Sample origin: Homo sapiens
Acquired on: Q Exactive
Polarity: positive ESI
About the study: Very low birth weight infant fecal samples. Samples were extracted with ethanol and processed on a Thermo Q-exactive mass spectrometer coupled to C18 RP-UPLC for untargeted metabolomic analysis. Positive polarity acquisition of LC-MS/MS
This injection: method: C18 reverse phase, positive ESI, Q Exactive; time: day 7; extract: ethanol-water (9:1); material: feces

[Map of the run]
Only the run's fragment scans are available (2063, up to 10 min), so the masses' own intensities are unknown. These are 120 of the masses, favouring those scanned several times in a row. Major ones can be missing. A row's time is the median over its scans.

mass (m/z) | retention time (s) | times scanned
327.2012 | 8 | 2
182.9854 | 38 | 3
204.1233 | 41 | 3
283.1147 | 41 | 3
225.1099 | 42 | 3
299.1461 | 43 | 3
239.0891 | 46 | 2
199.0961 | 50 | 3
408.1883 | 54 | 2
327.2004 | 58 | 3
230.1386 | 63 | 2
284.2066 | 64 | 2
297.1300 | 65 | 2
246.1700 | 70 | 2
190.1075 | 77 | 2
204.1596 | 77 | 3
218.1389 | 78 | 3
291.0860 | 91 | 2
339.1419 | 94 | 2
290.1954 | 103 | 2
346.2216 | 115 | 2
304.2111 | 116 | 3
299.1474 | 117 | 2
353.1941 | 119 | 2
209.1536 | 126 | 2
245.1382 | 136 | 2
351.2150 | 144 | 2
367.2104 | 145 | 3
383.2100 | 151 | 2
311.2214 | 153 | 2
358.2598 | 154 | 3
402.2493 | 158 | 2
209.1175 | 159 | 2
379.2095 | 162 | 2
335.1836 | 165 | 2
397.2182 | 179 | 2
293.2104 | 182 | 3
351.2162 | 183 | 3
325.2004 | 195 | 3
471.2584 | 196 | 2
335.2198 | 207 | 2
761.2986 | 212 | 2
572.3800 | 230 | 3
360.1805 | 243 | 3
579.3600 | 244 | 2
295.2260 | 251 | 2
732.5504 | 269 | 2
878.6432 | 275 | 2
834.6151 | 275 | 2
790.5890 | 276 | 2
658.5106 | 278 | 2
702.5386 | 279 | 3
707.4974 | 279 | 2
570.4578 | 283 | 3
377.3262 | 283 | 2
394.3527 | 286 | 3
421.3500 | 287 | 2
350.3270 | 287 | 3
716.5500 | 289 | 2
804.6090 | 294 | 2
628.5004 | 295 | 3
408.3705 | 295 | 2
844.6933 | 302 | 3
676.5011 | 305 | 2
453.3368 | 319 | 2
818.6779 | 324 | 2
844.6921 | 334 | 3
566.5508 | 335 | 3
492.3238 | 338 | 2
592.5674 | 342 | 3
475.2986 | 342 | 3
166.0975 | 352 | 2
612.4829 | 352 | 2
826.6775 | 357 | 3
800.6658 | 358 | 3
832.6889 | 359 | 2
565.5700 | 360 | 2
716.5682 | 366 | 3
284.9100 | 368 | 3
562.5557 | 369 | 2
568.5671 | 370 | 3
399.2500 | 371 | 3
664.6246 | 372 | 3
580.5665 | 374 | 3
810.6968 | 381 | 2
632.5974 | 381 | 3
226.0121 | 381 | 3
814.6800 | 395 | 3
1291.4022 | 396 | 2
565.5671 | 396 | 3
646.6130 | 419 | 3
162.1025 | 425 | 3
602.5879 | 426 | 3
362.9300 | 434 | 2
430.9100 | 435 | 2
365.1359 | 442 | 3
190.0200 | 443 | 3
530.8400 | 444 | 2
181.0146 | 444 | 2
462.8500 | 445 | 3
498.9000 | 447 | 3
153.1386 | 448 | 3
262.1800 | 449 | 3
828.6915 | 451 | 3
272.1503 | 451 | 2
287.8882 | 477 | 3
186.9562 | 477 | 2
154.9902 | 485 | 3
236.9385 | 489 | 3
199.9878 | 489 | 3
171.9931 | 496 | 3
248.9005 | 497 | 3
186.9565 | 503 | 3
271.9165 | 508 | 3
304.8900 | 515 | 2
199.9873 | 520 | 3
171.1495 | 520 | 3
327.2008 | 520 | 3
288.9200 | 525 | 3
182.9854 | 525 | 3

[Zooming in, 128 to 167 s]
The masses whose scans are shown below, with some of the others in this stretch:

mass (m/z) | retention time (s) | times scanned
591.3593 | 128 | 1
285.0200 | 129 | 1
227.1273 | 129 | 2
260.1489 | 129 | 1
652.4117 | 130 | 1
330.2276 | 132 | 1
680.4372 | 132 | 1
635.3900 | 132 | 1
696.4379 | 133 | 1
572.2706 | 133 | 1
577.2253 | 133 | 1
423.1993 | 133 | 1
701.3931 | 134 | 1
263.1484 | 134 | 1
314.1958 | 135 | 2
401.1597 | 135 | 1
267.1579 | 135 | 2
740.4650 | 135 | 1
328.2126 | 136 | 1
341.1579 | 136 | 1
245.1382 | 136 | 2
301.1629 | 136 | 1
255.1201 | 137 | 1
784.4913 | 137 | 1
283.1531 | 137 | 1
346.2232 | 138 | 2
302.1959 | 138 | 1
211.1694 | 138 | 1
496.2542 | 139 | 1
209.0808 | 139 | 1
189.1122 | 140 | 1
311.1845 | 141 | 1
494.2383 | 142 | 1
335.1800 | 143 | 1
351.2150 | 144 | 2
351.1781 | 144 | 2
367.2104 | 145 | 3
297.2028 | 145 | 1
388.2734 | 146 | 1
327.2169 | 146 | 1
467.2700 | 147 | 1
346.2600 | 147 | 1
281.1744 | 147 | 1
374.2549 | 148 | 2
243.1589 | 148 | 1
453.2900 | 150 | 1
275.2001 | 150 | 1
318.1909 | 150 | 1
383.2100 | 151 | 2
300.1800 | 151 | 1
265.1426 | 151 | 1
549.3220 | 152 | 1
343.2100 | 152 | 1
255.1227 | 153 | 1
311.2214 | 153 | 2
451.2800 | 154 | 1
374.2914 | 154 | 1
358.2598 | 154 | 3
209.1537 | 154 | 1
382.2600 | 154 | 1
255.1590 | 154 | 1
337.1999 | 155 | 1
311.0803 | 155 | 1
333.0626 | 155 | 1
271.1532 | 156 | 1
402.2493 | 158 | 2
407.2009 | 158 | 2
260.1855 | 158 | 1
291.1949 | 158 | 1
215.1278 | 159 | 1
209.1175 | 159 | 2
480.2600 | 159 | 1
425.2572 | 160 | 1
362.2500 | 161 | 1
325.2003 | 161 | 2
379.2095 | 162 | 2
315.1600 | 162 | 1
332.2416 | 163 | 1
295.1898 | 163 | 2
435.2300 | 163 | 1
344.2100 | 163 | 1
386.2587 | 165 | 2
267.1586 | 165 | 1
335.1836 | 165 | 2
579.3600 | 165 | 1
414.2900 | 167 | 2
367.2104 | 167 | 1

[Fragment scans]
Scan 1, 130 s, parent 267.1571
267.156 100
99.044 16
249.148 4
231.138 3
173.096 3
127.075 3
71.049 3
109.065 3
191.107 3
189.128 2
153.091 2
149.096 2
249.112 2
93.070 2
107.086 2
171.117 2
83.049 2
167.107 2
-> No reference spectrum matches. Ranked ion formulas (unconfirmed): C13H24NaO4+, score 0.17. Mass differences fit H2O to 249.148. Small ions: 71.049 C4H7O+.

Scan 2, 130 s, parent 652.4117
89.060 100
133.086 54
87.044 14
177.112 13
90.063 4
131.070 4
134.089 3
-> Tentative: HO-PEG14-OH (C28H58O15, [M+NH4]+), OCCOCCOCCOCCOCCOCCOCCOCCOCCOCCOCCOCCOCCOCCO, or a close isomer.
Fragment ions: 87.044: C4H7O2+; 89.060: C4H9O2+; 131.070: C6H11O3+; 133.086: C6H13O3+; 177.112: C8H17O4+

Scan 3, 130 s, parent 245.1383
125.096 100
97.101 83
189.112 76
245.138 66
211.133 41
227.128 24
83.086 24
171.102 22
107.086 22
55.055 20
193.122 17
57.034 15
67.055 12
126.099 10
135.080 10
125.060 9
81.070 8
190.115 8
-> The ion is C12H21O5+. (p = 1.00).
Fragment ions: 55.055: C4H7+ (C8H14O5 lost); 57.034: C3H5O+ (C9H16O4 lost); 67.055: C5H7+ (C7H14O5 lost); 81.070: C6H9+ (C6H12O5 lost); 83.086: C6H11+ (C6H10O5 lost); 97.101: C7H13+ (C5H8O5 lost); 107.086: C8H11+ (C4H10O5 lost); 125.060: C7H9O2+ (C5H12O3 lost); 125.096: C8H13O+ (C4H8O4 lost); 135.080: C9H11O+; 171.102: C9H15O3+ (C3H6O2 lost); 189.112: C9H17O4+ (C3H4O lost); 227.128: C12H19O4+ (H2O lost); 245.138: C12H21O5+ (precursor)

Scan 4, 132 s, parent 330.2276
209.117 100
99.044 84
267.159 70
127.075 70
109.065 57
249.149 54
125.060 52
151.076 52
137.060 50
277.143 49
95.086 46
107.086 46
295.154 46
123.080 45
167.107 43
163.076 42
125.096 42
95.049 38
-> C17H32NO5+; most likely C17H28O5 as [M+NH4]+. No structure assigned. (p = 0.82).
Ranked candidates for C17H28O5 [M+NH4]+: 0.22 Arteether, CCOC1OC2OC3(C)CCC4C(C)CCC(C1C)C24OO3; 0.78 other
Fragment ions: 95.049: C6H7O+; 95.086: C7H11+; 99.044: C5H7O2+; 107.086: C8H11+; 109.065: C7H9O+; 123.080: C8H11O+; 125.060: C7H9O2+; 125.096: C8H13O+; 127.075: C7H11O2+; 137.060: C8H9O2+; 151.076: C9H11O2+; 163.076: C10H11O2+; 167.107: C10H15O2+ (C7H17NO3 lost); 249.149: C15H21O3+; 267.159: C15H23O4+

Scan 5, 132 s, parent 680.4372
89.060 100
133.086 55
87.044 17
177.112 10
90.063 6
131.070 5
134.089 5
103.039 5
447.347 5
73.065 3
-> C30H66NO15+; most likely C30H62O15 as [M+NH4]+. No structure assigned. (p = 0.87). Class: Organooxygen compounds.
Ranked candidates for C30H62O15 [M+NH4]+: 0.43 CCOCCOCCOCCOCCOCCOCCOCCOCCOCCOCCOCCOCCOCCOCCO; 0.17 OCCOCCOCCOCCOCCOCCOCCCCOCCOCCOCCOCCOCCOCCOCCO; 0.40 other
Fragment ions: 87.044: C4H7O2+; 89.060: C4H9O2+; 103.039: C4H7O3+; 131.070: C6H11O3+; 133.086: C6H13O3+; 177.112: C8H17O4+

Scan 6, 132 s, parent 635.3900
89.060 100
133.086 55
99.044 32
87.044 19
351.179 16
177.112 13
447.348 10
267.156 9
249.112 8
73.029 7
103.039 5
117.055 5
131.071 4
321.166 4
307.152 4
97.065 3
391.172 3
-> Elutes with scan 2, and together they fit one molecule, C28H58O15, as [M+NH4]+ there and [M+H]+ here. Going by this scan only: Ion formula probably C34H55N2O9+. (p = 0.51).
Fragment ions: 73.029: C3H5O2+; 87.044: C4H7O2+; 99.044: C5H7O2+; 103.039: C4H7O3+; 117.055: C5H9O3+; 131.071: C6H11O3+; 249.112: C14H17O4+; 267.156: C10H23N2O6+; 351.179: C19H27O6+; 447.348: C28H47O4+ (C6H8N2O5 lost)

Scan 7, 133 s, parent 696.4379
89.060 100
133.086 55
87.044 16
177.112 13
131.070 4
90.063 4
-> [M+NH4]+ of C30H62O16, probably HO-PEG15-OH, OCCOCCOCCOCCOCCOCCOCCOCCOCCOCCOCCOCCOCCOCCOCCO. (p = 0.89). Class: Organooxygen compounds.
Ranked candidates for C30H62O16 [M+NH4]+: 0.89 HO-PEG15-OH, OCCOCCOCCOCCOCCOCCOCCOCCOCCOCCOCCOCCOCCOCCOCCO; 0.11 other
Fragment ions: 87.044: C4H7O2+; 89.060: C4H9O2+ (*CCOCCO); 133.086: C6H13O3+ (*CCOCCOCCO); 177.112: C8H17O4+ (*CCOCCOCCOCCO)

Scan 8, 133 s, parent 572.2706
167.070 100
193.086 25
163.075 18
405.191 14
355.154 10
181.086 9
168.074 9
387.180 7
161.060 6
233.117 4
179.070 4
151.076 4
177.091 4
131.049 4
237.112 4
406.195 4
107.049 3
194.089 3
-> [M+NH4]+ of C27H38O12; a weak lead is Ssioriside, COc1cc(CC(CO)C(COC2OCC(O)C(O)C2O)Cc2cc(OC)c(O)c(OC)c2)cc(OC)c1O or something close to it. (p = 0.69).
Fragment ions: 151.076: C9H11O2+; 161.060: C10H9O2+; 163.075: C10H11O2+; 167.070: C9H11O3+; 179.070: C10H11O3+; 181.086: C10H13O3+; 193.086: C11H13O3+; 233.117: C14H17O3+; 405.191: C22H29O7+ (C5H13NO5 lost)

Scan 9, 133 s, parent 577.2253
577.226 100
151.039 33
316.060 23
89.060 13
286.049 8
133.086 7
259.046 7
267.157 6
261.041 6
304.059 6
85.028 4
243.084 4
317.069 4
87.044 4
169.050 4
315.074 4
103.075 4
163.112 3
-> Comes out with scan 8, and the two masses fit one molecule, C27H38O12, as [M+NH4]+ there and [M+Na]+ here. That would make the ion C27H38NaO12+.
Ranked candidates for C27H38O12 [M+Na]+: 0.34 Ssioriside, COc1cc(CC(CO)C(COC2OCC(O)C(O)C2O)Cc2cc(OC)c(O)c(OC)c2)cc(OC)c1O; 0.66 other
Fragment ions: 85.028: C4H5O2+; 87.044: C4H7O2+; 89.060: C4H9O2+; 103.075: C5H11O2+; 133.086: C6H13O3+; 151.039: C8H7O3+; 163.112: C11H15O+; 169.050: C8H9O4+; 243.084: C9H16NaO6+; 259.046: C10H11O8+; 261.041: C13H9O6+; 267.157: C13H24NaO4+; 286.049: C15H10O6+•; 304.059: C15H12O7+•; 577.226: C27H38NaO12+ (precursor)

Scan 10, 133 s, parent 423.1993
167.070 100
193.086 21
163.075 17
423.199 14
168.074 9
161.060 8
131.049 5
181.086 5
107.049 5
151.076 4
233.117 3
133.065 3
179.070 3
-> Tentatively 5,5'-Dimethoxysecoisolariciresinol, COc1cc(CC(CO)C(CO)Cc2cc(OC)c(O)c(OC)c2)cc(OC)c1O (C22H30O8, [M+H]+). (p = 0.56).
Ranked candidates for C22H30O8 [M+H]+: 0.56 5,5'-Dimethoxysecoisolariciresinol, COc1cc(CC(CO)C(CO)Cc2cc(OC)c(O)c(OC)c2)cc(OC)c1O; 0.04 COc1cc(CC(O)C(O)CC(O)CCc2cc(OC)c(O)c(OC)c2)ccc1O; 0.40 other
Fragment ions: 107.049: C7H7O+; 131.049: C9H7O+; 161.060: C10H9O2+; 163.075: C10H11O2+; 167.070: C9H11O3+; 181.086: C10H13O3+; 193.086: C11H13O3+; 423.199: C22H31O8+ (precursor)

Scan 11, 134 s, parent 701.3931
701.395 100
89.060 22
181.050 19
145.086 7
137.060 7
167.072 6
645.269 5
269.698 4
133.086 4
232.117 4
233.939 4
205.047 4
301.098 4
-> Comes out with scan 7, and the two masses fit one molecule, C30H62O16, as [M+NH4]+ there and [M+Na]+ here. [M+Na]+ of C30H62O16, probably HO-PEG15-OH, OCCOCCOCCOCCOCCOCCOCCOCCOCCOCCOCCOCCOCCOCCOCCO. Another ion of the same compound would help confirm this. (p = 0.77).
Fragment ions: 89.060: C4H9O2+ (*CCOCCO); 133.086: C6H13O3+ (*CCOCCOCCO); 137.060: C8H9O2+; 145.086: C7H13O3+; 181.050: C9H9O4+; 701.395: C30H62NaO16+ (precursor)

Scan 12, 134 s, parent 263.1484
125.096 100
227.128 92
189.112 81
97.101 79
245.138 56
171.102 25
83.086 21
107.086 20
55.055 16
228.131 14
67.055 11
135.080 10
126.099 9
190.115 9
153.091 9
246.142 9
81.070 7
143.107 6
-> Level 3: C12H22O6 | [M+H]+ | MG 9:1;O2 or isomer.
Fragment ions: 55.055: C4H7+; 67.055: C5H7+ (C7H16O6 lost); 81.070: C6H9+ (C6H14O6 lost); 83.086: C6H11+ (C6H12O6 lost); 97.101: C7H13+ (C5H10O6 lost); 107.086: C8H11+; 125.096: C8H13O+ (C4H10O5 lost); 135.080: C9H11O+; 143.107: C8H15O2+ (C4H8O4 lost); 153.091: C9H13O2+; 171.102: C9H15O3+ (C3H8O3 lost); 189.112: C9H17O4+ (C3H6O2 lost); 227.128: C12H19O4+ (2 H2O lost); 245.138: C12H21O5+ (H2O lost)

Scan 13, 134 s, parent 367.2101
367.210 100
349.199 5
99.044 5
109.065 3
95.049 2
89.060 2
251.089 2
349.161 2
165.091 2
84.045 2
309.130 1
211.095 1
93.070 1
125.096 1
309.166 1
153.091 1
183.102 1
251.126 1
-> C18H32NaO6+; most likely C18H32O6 as [M+Na]+. No structure assigned. (p = 0.75).
Fragment ions: 89.060: C4H9O2+; 93.070: C7H9+; 95.049: C6H7O+; 99.044: C5H7O2+; 109.065: C7H9O+; 125.096: C8H13O+; 153.091: C9H13O2+; 165.091: C10H13O2+; 183.102: C10H15O3+ (C8H17NaO3 lost); 211.095: C9H16NaO4+ (C9H16O2 lost); 251.089: C11H16NaO5+ (C7H16O lost); 251.126: C12H20NaO4+ (C6H12O2 lost); 309.130: C14H22NaO6+ (C4H10 lost); 309.166: C15H26NaO5+ (C3H6O lost); 349.199: C18H30NaO5+ (H2O lost); 367.210: C18H32NaO6+ (precursor)

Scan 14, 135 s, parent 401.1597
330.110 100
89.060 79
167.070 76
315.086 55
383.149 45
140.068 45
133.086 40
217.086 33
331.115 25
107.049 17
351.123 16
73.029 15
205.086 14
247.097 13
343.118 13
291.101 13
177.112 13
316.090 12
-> Likely calcium adduct ion: CaC16H29N2O7+. (p = 0.58)

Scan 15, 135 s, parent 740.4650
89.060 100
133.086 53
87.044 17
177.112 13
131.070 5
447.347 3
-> [M+NH4]+ of C32H66O17, probably HO-PEG16-OH, OCCOCCOCCOCCOCCOCCOCCOCCOCCOCCOCCOCCOCCOCCOCCOCCO. (p = 0.84).
Ranked candidates for C32H66O17 [M+NH4]+: 0.84 HO-PEG16-OH, OCCOCCOCCOCCOCCOCCOCCOCCOCCOCCOCCOCCOCCOCCOCCOCCO; 0.16 other
Fragment ions: 87.044: C4H7O2+; 89.060: C4H9O2+ (*CCOCCO); 131.070: C6H11O3+; 133.086: C6H13O3+ (*CCOCCOCCO); 177.112: C8H17O4+ (*CCOCCOCCOCCO)

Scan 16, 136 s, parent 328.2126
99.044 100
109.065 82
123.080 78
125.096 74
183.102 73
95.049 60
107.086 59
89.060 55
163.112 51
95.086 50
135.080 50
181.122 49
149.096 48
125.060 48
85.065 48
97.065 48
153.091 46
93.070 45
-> C17H30NO5+; most likely C17H26O5 as [M+NH4]+. No structure assigned. (p = 0.78).
Fragment ions: 85.065: C5H9O+; 93.070: C7H9+; 95.049: C6H7O+; 95.086: C7H11+; 97.065: C6H9O+; 99.044: C5H7O2+; 107.086: C8H11+; 109.065: C7H9O+; 123.080: C8H11O+; 125.060: C7H9O2+; 125.096: C8H13O+; 135.080: C9H11O+ (C8H19NO4 lost); 149.096: C10H13O+ (C7H17NO4 lost); 153.091: C9H13O2+ (C8H17NO3 lost); 163.112: C11H15O+ (C6H15NO4 lost); 181.122: C11H17O2+ (C6H13NO3 lost); 183.102: C10H15O3+ (C7H15NO2 lost)

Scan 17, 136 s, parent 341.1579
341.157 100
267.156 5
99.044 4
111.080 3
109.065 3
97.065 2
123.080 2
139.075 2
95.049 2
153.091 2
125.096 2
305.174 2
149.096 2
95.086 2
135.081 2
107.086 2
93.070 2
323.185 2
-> Ion formula probably C15H26NaO7+. Another ion of the same compound would help confirm this. (p = 0.85).
Fragment ions: 93.070: C7H9+; 95.049: C6H7O+; 95.086: C7H11+; 97.065: C6H9O+; 99.044: C5H7O2+; 107.086: C8H11+; 109.065: C7H9O+; 111.080: C7H11O+; 123.080: C8H11O+; 125.096: C8H13O+; 135.081: C9H11O+; 139.075: C8H11O2+; 149.096: C10H13O+; 153.091: C9H13O2+ (C6H13NaO5 lost); 267.156: C13H24NaO4+ (C2H2O3 lost); 341.157: C15H26NaO7+ (precursor)

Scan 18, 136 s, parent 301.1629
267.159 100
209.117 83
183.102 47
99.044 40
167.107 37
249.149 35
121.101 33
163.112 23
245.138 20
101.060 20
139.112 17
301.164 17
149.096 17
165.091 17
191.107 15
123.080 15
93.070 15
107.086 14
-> The ion is C15H25O6+. (p = 0.93).
Fragment ions: 93.070: C7H9+; 99.044: C5H7O2+; 101.060: C5H9O2+; 107.086: C8H11+ (C7H14O6 lost); 123.080: C8H11O+ (C7H14O5 lost); 139.112: C9H15O+ (C6H10O5 lost); 149.096: C10H13O+ (C5H12O5 lost); 163.112: C11H15O+ (C4H10O5 lost); 165.091: C10H13O2+ (C5H12O4 lost); 167.107: C10H15O2+ (C5H10O4 lost); 183.102: C10H15O3+ (C5H10O3 lost); 191.107: C12H15O2+; 209.117: C12H17O3+ (C3H8O3 lost); 245.138: C12H21O5+ (C3H4O lost); 301.164: C15H25O6+ (precursor)

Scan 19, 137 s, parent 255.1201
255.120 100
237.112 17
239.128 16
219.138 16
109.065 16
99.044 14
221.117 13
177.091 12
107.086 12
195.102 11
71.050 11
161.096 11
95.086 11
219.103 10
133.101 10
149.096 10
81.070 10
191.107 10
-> C11H20NaO5+; most likely C11H20O5 as [M+Na]+. No structure assigned. Another ion of the same compound would help confirm this. (p = 0.91).
Fragment ions: 71.050: C4H7O+ (C7H13NaO4 lost); 81.070: C6H9+ (C5H11NaO5 lost); 95.086: C7H11+ (C4H9NaO5 lost); 99.044: C5H7O2+ (C6H13NaO3 lost); 107.086: C8H11+; 109.065: C7H9O+; 133.101: C10H13+; 149.096: C10H13O+; 161.096: C11H13O+; 177.091: C11H13O2+; 195.102: C11H15O3+; 255.120: C11H20NaO5+ (precursor)

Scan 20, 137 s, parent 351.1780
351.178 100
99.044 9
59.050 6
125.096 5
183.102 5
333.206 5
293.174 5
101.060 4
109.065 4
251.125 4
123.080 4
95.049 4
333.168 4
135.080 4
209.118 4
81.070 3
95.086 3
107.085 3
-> Ion formula probably C17H28NaO6+. A better scan would help confirm this. (p = 0.76).
Fragment ions: 59.050: C3H7O+; 81.070: C6H9+; 95.049: C6H7O+; 95.086: C7H11+; 99.044: C5H7O2+; 101.060: C5H9O2+; 107.085: C8H11+; 109.065: C7H9O+; 123.080: C8H11O+; 125.096: C8H13O+; 135.080: C9H11O+; 183.102: C10H15O3+ (C7H13NaO3 lost); 209.118: C12H17O3+ (C5H11NaO3 lost); 251.125: C12H20NaO4+ (C5H8O2 lost); 333.168: C17H26NaO5+ (H2O lost); 351.178: C17H28NaO6+ (precursor)

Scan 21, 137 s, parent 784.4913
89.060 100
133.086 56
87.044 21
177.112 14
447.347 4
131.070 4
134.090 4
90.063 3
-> [M+NH4]+ of C34H70O18, probably HO-PEG17-OH, OCCOCCOCCOCCOCCOCCOCCOCCOCCOCCOCCOCCOCCOCCOCCOCCOCCO. (p = 0.87).
Ranked candidates for C34H70O18 [M+NH4]+: 0.87 HO-PEG17-OH, OCCOCCOCCOCCOCCOCCOCCOCCOCCOCCOCCOCCOCCOCCOCCOCCOCCO; 0.13 other
Fragment ions: 87.044: C4H7O2+; 89.060: C4H9O2+ (*CCOCCO); 131.070: C6H11O3+; 133.086: C6H13O3+ (*CCOCCOCCO); 177.112: C8H17O4+ (*CCOCCOCCOCCO)

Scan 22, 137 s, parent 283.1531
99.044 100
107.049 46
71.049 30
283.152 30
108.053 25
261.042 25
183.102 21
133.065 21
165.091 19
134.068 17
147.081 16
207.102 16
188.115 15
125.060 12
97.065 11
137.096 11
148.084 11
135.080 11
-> Ion formula probably C15H23O5+. A better scan would help confirm this. (p = 0.63).
Ranked candidates for C15H22O5 [M+H]+: 0.25 artemisinin, CC1CCC2C(C)C(=O)OC3OC4(C)CCC1C32OO4; 0.03 Carabrolactone A, CC1C(=O)OC2CC3(C)OC3CC(O)C3(C)OC3CC21; 0.03 CC1CCC2C(C)C(=O)OC23C2OOC(C)(CCC13)O2; 0.69 other
Fragment ions: 71.049: C4H7O+; 97.065: C6H9O+ (C9H14O4 lost); 99.044: C5H7O2+ (C10H16O3 lost); 107.049: C7H7O+ (C8H16O4 lost); 125.060: C7H9O2+ (C8H14O3 lost); 133.065: C9H9O+ (C6H14O4 lost); 135.080: C9H11O+ (C6H12O4 lost); 137.096: C9H13O+ (C6H10O4 lost); 147.081: C10H11O+ (C5H12O4 lost); 165.091: C10H13O2+ (C5H10O3 lost); 183.102: C10H15O3+ (C5H8O2 lost); 207.102: C12H15O3+ (C3H8O2 lost); 283.152: C15H23O5+ (precursor)

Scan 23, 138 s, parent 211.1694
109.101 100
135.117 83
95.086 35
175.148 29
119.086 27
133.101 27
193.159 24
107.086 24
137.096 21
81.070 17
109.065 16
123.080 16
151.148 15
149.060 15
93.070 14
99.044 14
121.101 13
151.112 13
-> C13H23O2+; most likely C13H22O2 as [M+H]+. No structure assigned. (p = 0.82).
Fragment ions: 81.070: C6H9+ (C7H14O2 lost); 93.070: C7H9+ (C6H14O2 lost); 95.086: C7H11+ (C6H12O2 lost); 99.044: C5H7O2+ (C8H16 lost); 107.086: C8H11+ (C5H12O2 lost); 109.065: C7H9O+ (C6H14O lost); 109.101: C8H13+ (C5H10O2 lost); 123.080: C8H11O+ (C5H12O lost); 133.101: C10H13+; 135.117: C10H15+ (C3H8O2 lost); 137.096: C9H13O+ (C4H10O lost); 151.112: C10H15O+ (C3H8O lost); 151.148: C11H19+ (C2H4O2 lost); 175.148: C13H19+ (2 H2O lost); 193.159: C13H21O+ (H2O lost)

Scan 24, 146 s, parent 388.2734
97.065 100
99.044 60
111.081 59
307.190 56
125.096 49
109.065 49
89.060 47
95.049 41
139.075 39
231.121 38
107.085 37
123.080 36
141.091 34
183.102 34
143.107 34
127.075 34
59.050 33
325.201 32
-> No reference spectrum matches. Formula: undetermined. Small ions: 107.085 C8H11+, 89.060 C4H9O2+, 59.050 C3H7O+.

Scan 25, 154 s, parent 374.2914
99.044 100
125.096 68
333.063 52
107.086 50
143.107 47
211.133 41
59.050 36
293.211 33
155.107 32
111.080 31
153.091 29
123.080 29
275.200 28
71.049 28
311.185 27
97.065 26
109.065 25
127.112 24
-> Ion formula probably C20H40NO5+. A better scan would help confirm this. (p = 0.56).
Fragment ions: 59.050: C3H7O+; 71.049: C4H7O+; 97.065: C6H9O+; 99.044: C5H7O2+; 107.086: C8H11+; 109.065: C7H9O+; 111.080: C7H11O+; 123.080: C8H11O+; 125.096: C8H13O+; 127.112: C8H15O+; 143.107: C8H15O2+; 153.091: C9H13O2+; 155.107: C9H15O2+; 275.200: C18H27O2+; 293.211: C18H29O3+

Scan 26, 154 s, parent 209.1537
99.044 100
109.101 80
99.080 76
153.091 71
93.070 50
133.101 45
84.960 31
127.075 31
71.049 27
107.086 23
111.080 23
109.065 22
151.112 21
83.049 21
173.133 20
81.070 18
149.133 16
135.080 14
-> C13H21O2+; most likely C13H20O2 as [M+H]+. No structure assigned. (p = 0.82).
Fragment ions: 71.049: C4H7O+ (C9H14O lost); 81.070: C6H9+ (C7H12O2 lost); 83.049: C5H7O+ (C8H14O lost); 93.070: C7H9+ (C6H12O2 lost); 99.044: C5H7O2+ (C8H14 lost); 99.080: C6H11O+ (C7H10O lost); 107.086: C8H11+ (C5H10O2 lost); 109.065: C7H9O+ (C6H12O lost); 109.101: C8H13+ (C5H8O2 lost); 111.080: C7H11O+ (C6H10O lost); 127.075: C7H11O2+ (C6H10 lost); 133.101: C10H13+ (C3H8O2 lost); 135.080: C9H11O+ (C4H10O lost); 149.133: C11H17+ (C2H4O2 lost); 151.112: C10H15O+ (C3H6O lost); 153.091: C9H13O2+ (C4H8 lost); 173.133: C13H17+ (2 H2O lost)

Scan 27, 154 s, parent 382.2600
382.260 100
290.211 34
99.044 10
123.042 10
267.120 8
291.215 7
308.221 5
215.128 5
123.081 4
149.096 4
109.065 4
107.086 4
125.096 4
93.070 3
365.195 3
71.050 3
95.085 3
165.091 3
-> Ion formula probably C21H36NO5+. (p = 0.73).
Fragment ions: 71.050: C4H7O+; 93.070: C7H9+; 95.085: C7H11+; 99.044: C5H7O2+; 107.086: C8H11+; 109.065: C7H9O+; 123.081: C8H11O+; 125.096: C8H13O+; 149.096: C10H13O+; 165.091: C10H13O2+; 215.128: C11H19O4+ (C10H17NO lost); 290.211: C18H28NO2+ (C3H8O3 lost); 308.221: C18H30NO3+ (C3H6O2 lost); 382.260: C21H36NO5+ (precursor)

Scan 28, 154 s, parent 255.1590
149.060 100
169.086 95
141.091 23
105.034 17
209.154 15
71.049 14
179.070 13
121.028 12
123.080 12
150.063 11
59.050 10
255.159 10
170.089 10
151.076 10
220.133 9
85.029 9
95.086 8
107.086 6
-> C14H23O4+; most likely C14H22O4 as [M+H]+. No structure assigned. (p = 0.97).
Fragment ions: 59.050: C3H7O+ (C11H16O3 lost); 71.049: C4H7O+ (C10H16O3 lost); 85.029: C4H5O2+ (C10H18O2 lost); 95.086: C7H11+ (C7H12O4 lost); 105.034: C7H5O+; 107.086: C8H11+ (C6H12O4 lost); 121.028: C7H5O2+; 123.080: C8H11O+ (C6H12O3 lost); 141.091: C8H13O2+ (C6H10O2 lost); 151.076: C9H11O2+ (C5H12O2 lost); 169.086: C9H13O3+ (C5H10O lost); 209.154: C13H21O2+ (CH2O2 lost); 255.159: C14H23O4+ (precursor)

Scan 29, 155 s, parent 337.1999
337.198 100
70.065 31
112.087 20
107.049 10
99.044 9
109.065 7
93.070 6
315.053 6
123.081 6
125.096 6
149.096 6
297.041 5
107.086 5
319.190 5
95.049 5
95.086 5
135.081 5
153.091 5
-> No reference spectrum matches. Formula: undetermined. Mass differences fit H2O to 319.190. Small ions: 107.086 C8H11+, 95.086 C7H11+, 93.070 C7H9+, 70.065 C4H8N+.

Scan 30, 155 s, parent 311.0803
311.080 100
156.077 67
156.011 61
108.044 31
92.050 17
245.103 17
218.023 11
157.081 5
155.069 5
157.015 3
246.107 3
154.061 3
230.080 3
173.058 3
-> Level 2: Sulfadimethoxine | C12H14N4O4S | [M+H]+ | COc1cc(NS(=O)(=O)c2ccc(N)cc2)nc(OC)n1 The isomer Sulfadoxine (COc1ncnc(NS(=O)(=O)c2ccc(N)cc2)c1OC) fits about as well.
Fragment ions: 92.050: C6H6N+; 108.044: C6H6NO+; 154.061: C6H8N3O2+ (C6H7NO2S lost); 156.011: C6H6NO2S+ (C6H9N3O2 lost); 156.077: C6H10N3O2+ (C6H5NO2S lost); 218.023: C6H8N3O4S+ (C6H7N lost); 245.103: C12H13N4O2+ (H2O2S lost); 311.080: C12H15N4O4S+ (precursor)

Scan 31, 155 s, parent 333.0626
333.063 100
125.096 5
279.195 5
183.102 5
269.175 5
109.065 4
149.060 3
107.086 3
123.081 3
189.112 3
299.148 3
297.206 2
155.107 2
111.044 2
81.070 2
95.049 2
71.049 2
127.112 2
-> Elutes with scan 30, and the two masses fit one molecule, C12H14N4O4S, as [M+H]+ there and [M+Na]+ here. Tentatively Sulfadimethoxine, COc1cc(NS(=O)(=O)c2ccc(N)cc2)nc(OC)n1 (C12H14N4O4S, [M+Na]+). Another ion of the same compound would help confirm this. (p = 0.53).
Fragment ions: 71.049: C4H7O+; 81.070: C6H9+; 95.049: C6H7O+; 107.086: C8H11+; 109.065: C7H9O+; 111.044: C6H7O2+; 123.081: C8H11O+; 125.096: C8H13O+; 149.060: C9H9O2+ (C3H5N4NaO2S lost); 183.102: C11H14NNa+•; 333.063: C12H14N4NaO4S+ (precursor)

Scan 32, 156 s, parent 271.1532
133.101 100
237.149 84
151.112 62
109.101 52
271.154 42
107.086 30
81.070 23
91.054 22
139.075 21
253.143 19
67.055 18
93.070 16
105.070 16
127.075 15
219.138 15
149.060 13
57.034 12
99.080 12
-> Ion formula probably C14H23O5+. A better scan would help confirm this. (p = 0.68).
Fragment ions: 57.034: C3H5O+; 67.055: C5H7+; 81.070: C6H9+ (C8H14O5 lost); 91.054: C7H7+ (C7H16O5 lost); 93.070: C7H9+ (C7H14O5 lost); 99.080: C6H11O+ (C8H12O4 lost); 105.070: C8H9+ (C6H14O5 lost); 107.086: C8H11+ (C6H12O5 lost); 109.101: C8H13+ (C6H10O5 lost); 127.075: C7H11O2+ (C7H12O3 lost); 133.101: C10H13+ (C4H10O5 lost); 139.075: C8H11O2+ (C6H12O3 lost); 149.060: C9H9O2+; 151.112: C10H15O+ (C4H8O4 lost); 253.143: C14H21O4+ (H2O lost); 271.154: C14H23O5+ (precursor)

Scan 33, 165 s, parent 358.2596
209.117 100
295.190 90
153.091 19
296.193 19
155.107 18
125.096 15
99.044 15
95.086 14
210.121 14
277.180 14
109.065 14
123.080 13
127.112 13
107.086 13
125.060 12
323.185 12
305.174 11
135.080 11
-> C19H36NO5+; most likely C19H32O5 as [M+NH4]+. No structure assigned. A better scan would help confirm this. (p = 0.80).
Fragment ions: 95.086: C7H11+; 99.044: C5H7O2+; 107.086: C8H11+; 109.065: C7H9O+; 123.080: C8H11O+; 125.060: C7H9O2+; 125.096: C8H13O+; 127.112: C8H15O+; 135.080: C9H11O+; 153.091: C9H13O2+; 155.107: C9H15O2+; 277.180: C17H25O3+; 295.190: C17H27O4+

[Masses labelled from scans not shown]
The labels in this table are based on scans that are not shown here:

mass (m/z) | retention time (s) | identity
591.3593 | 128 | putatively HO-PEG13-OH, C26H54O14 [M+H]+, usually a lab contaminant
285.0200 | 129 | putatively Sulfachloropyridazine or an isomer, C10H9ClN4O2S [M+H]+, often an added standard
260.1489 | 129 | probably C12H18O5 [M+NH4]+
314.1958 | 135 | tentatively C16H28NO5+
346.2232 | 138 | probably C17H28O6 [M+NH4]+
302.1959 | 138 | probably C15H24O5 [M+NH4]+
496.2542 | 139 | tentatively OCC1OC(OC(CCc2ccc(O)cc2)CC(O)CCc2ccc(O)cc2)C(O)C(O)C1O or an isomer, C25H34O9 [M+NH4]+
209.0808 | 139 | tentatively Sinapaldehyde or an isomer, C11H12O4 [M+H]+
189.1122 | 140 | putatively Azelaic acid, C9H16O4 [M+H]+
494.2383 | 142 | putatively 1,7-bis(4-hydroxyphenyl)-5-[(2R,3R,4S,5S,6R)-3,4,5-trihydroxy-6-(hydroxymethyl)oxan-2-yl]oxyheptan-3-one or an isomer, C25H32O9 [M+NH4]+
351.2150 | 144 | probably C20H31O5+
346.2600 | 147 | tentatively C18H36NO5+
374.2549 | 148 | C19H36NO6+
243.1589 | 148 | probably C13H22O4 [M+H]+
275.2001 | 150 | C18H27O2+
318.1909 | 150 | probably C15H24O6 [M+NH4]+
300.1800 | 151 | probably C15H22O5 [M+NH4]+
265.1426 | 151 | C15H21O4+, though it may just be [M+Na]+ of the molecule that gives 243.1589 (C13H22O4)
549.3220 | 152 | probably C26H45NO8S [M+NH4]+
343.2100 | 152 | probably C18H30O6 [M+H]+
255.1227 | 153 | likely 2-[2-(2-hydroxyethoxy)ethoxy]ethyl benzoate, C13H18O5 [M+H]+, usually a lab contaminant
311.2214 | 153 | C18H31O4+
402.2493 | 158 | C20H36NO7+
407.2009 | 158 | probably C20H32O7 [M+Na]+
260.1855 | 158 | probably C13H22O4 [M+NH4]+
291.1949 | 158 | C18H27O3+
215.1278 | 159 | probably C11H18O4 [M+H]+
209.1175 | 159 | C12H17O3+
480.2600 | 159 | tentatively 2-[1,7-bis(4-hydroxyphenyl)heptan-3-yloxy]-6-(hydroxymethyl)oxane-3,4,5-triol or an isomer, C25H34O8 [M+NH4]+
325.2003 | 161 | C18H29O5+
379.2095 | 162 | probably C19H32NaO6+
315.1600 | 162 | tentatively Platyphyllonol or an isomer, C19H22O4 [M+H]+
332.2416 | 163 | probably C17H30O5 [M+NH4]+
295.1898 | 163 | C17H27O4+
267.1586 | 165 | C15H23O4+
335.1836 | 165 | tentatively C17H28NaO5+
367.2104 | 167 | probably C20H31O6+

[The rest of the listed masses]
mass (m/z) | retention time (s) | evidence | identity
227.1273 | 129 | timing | probably [M+H-2H2O]+ of the molecule that gives 263.1484 (tentatively MG 9:1;O2 or an isomer)
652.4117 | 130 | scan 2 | tentatively HO-PEG14-OH or an isomer, C28H58O15 [M+NH4]+, usually a lab contaminant
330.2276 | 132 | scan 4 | probably C17H28O5 [M+NH4]+
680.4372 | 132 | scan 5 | probably C30H62O15 [M+NH4]+
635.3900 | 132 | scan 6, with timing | tentatively C34H55N2O9+, though it may just be [M+H]+ of the molecule that gives 652.4117 (tentatively HO-PEG14-OH or an isomer), usually a lab contaminant
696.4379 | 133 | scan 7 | likely HO-PEG15-OH, C30H62O16 [M+NH4]+, usually a lab contaminant
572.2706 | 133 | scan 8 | tentatively Ssioriside or an isomer, C27H38O12 [M+NH4]+
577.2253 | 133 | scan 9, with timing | probably [M+Na]+ of the molecule that gives 572.2706 (tentatively Ssioriside or an isomer)
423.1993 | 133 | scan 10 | tentatively 5,5'-Dimethoxysecoisolariciresinol, C22H30O8 [M+H]+
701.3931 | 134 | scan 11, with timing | probably [M+Na]+ of the molecule that gives 696.4379 (likely HO-PEG15-OH), usually a lab contaminant
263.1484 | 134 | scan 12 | tentatively MG 9:1;O2 or an isomer, C12H22O6 [M+H]+
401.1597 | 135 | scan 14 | probably a calcium adduct ion
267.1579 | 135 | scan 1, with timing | probably [M+H-H2O]+ of the molecule that gives 302.1959 (C15H24O5)
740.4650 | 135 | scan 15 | likely HO-PEG16-OH, C32H66O17 [M+NH4]+, usually a lab contaminant
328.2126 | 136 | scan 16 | probably C17H26O5 [M+NH4]+
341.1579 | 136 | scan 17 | tentatively C15H26NaO7+
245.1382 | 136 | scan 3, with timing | probably [M+H-H2O]+ of the molecule that gives 263.1484 (tentatively MG 9:1;O2 or an isomer)
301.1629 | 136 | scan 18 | C15H25O6+
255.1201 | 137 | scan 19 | probably C11H20O5 [M+Na]+
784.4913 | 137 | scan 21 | likely HO-PEG17-OH, C34H70O18 [M+NH4]+, usually a lab contaminant
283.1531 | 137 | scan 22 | tentatively C15H23O5+
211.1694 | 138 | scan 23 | probably C13H22O2 [M+H]+
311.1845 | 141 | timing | probably [M+H-H2O]+ of the molecule that gives 346.2232 (C17H28O6)
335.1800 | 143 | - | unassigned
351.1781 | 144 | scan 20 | tentatively C17H28NaO6+
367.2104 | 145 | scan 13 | probably C18H32O6 [M+Na]+
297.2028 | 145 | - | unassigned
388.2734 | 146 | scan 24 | unassigned
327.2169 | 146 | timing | probably [M+H-H2O]+ of the molecule that gives 367.2104 (C18H32O6)
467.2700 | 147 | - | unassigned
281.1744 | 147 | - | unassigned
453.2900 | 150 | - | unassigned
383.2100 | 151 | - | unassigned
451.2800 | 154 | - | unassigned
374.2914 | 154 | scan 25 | tentatively C20H40NO5+
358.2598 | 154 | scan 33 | probably C19H32O5 [M+NH4]+
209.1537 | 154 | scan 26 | probably C13H20O2 [M+H]+
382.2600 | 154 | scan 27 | tentatively C21H36NO5+
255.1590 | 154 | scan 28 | probably C14H22O4 [M+H]+
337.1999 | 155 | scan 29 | unassigned
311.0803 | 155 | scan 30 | putatively Sulfadimethoxine or an isomer, C12H14N4O4S [M+H]+, often an added standard
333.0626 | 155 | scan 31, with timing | probably [M+Na]+ of the molecule that gives 311.0803 (putatively Sulfadimethoxine or an isomer), often an added standard
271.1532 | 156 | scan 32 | tentatively C14H23O5+
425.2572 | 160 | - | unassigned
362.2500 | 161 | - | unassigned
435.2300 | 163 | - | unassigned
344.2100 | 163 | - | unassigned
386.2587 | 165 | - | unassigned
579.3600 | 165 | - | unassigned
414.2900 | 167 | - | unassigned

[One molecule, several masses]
- At 133 s, 2 masses probably come from one molecule, likely HO-PEG15-OH (C30H62O16), usually a lab contaminant: 696.4379 [M+NH4]+ and 701.3931 [M+Na]+.
- At 133 s, 2 masses probably come from one molecule, tentatively Ssioriside or an isomer (C27H38O12): 572.2706 [M+NH4]+ and 577.2253 [M+Na]+.
- At 134 s, 3 masses probably come from one molecule, tentatively MG 9:1;O2 or an isomer (C12H22O6): 263.1484 [M+H]+, 245.1382 [M+H-H2O]+ and 227.1273 [M+H-2H2O]+.
- At 138 s, 2 masses probably come from one molecule, C17H28O6: 346.2232 [M+NH4]+ and 311.1845 [M+H-H2O]+.
- At 138 s, 2 masses probably come from one molecule, C15H24O5: 302.1959 [M+NH4]+ and 267.1579 [M+H-H2O]+.
- At 145 s, 2 masses probably come from one molecule, C18H32O6: 367.2104 [M+Na]+ and 327.2169 [M+H-H2O]+.
- At 155 s, 2 masses probably come from one molecule, putatively Sulfadimethoxine or an isomer (C12H14N4O4S), often an added standard: 311.0803 [M+H]+ and 333.0626 [M+Na]+.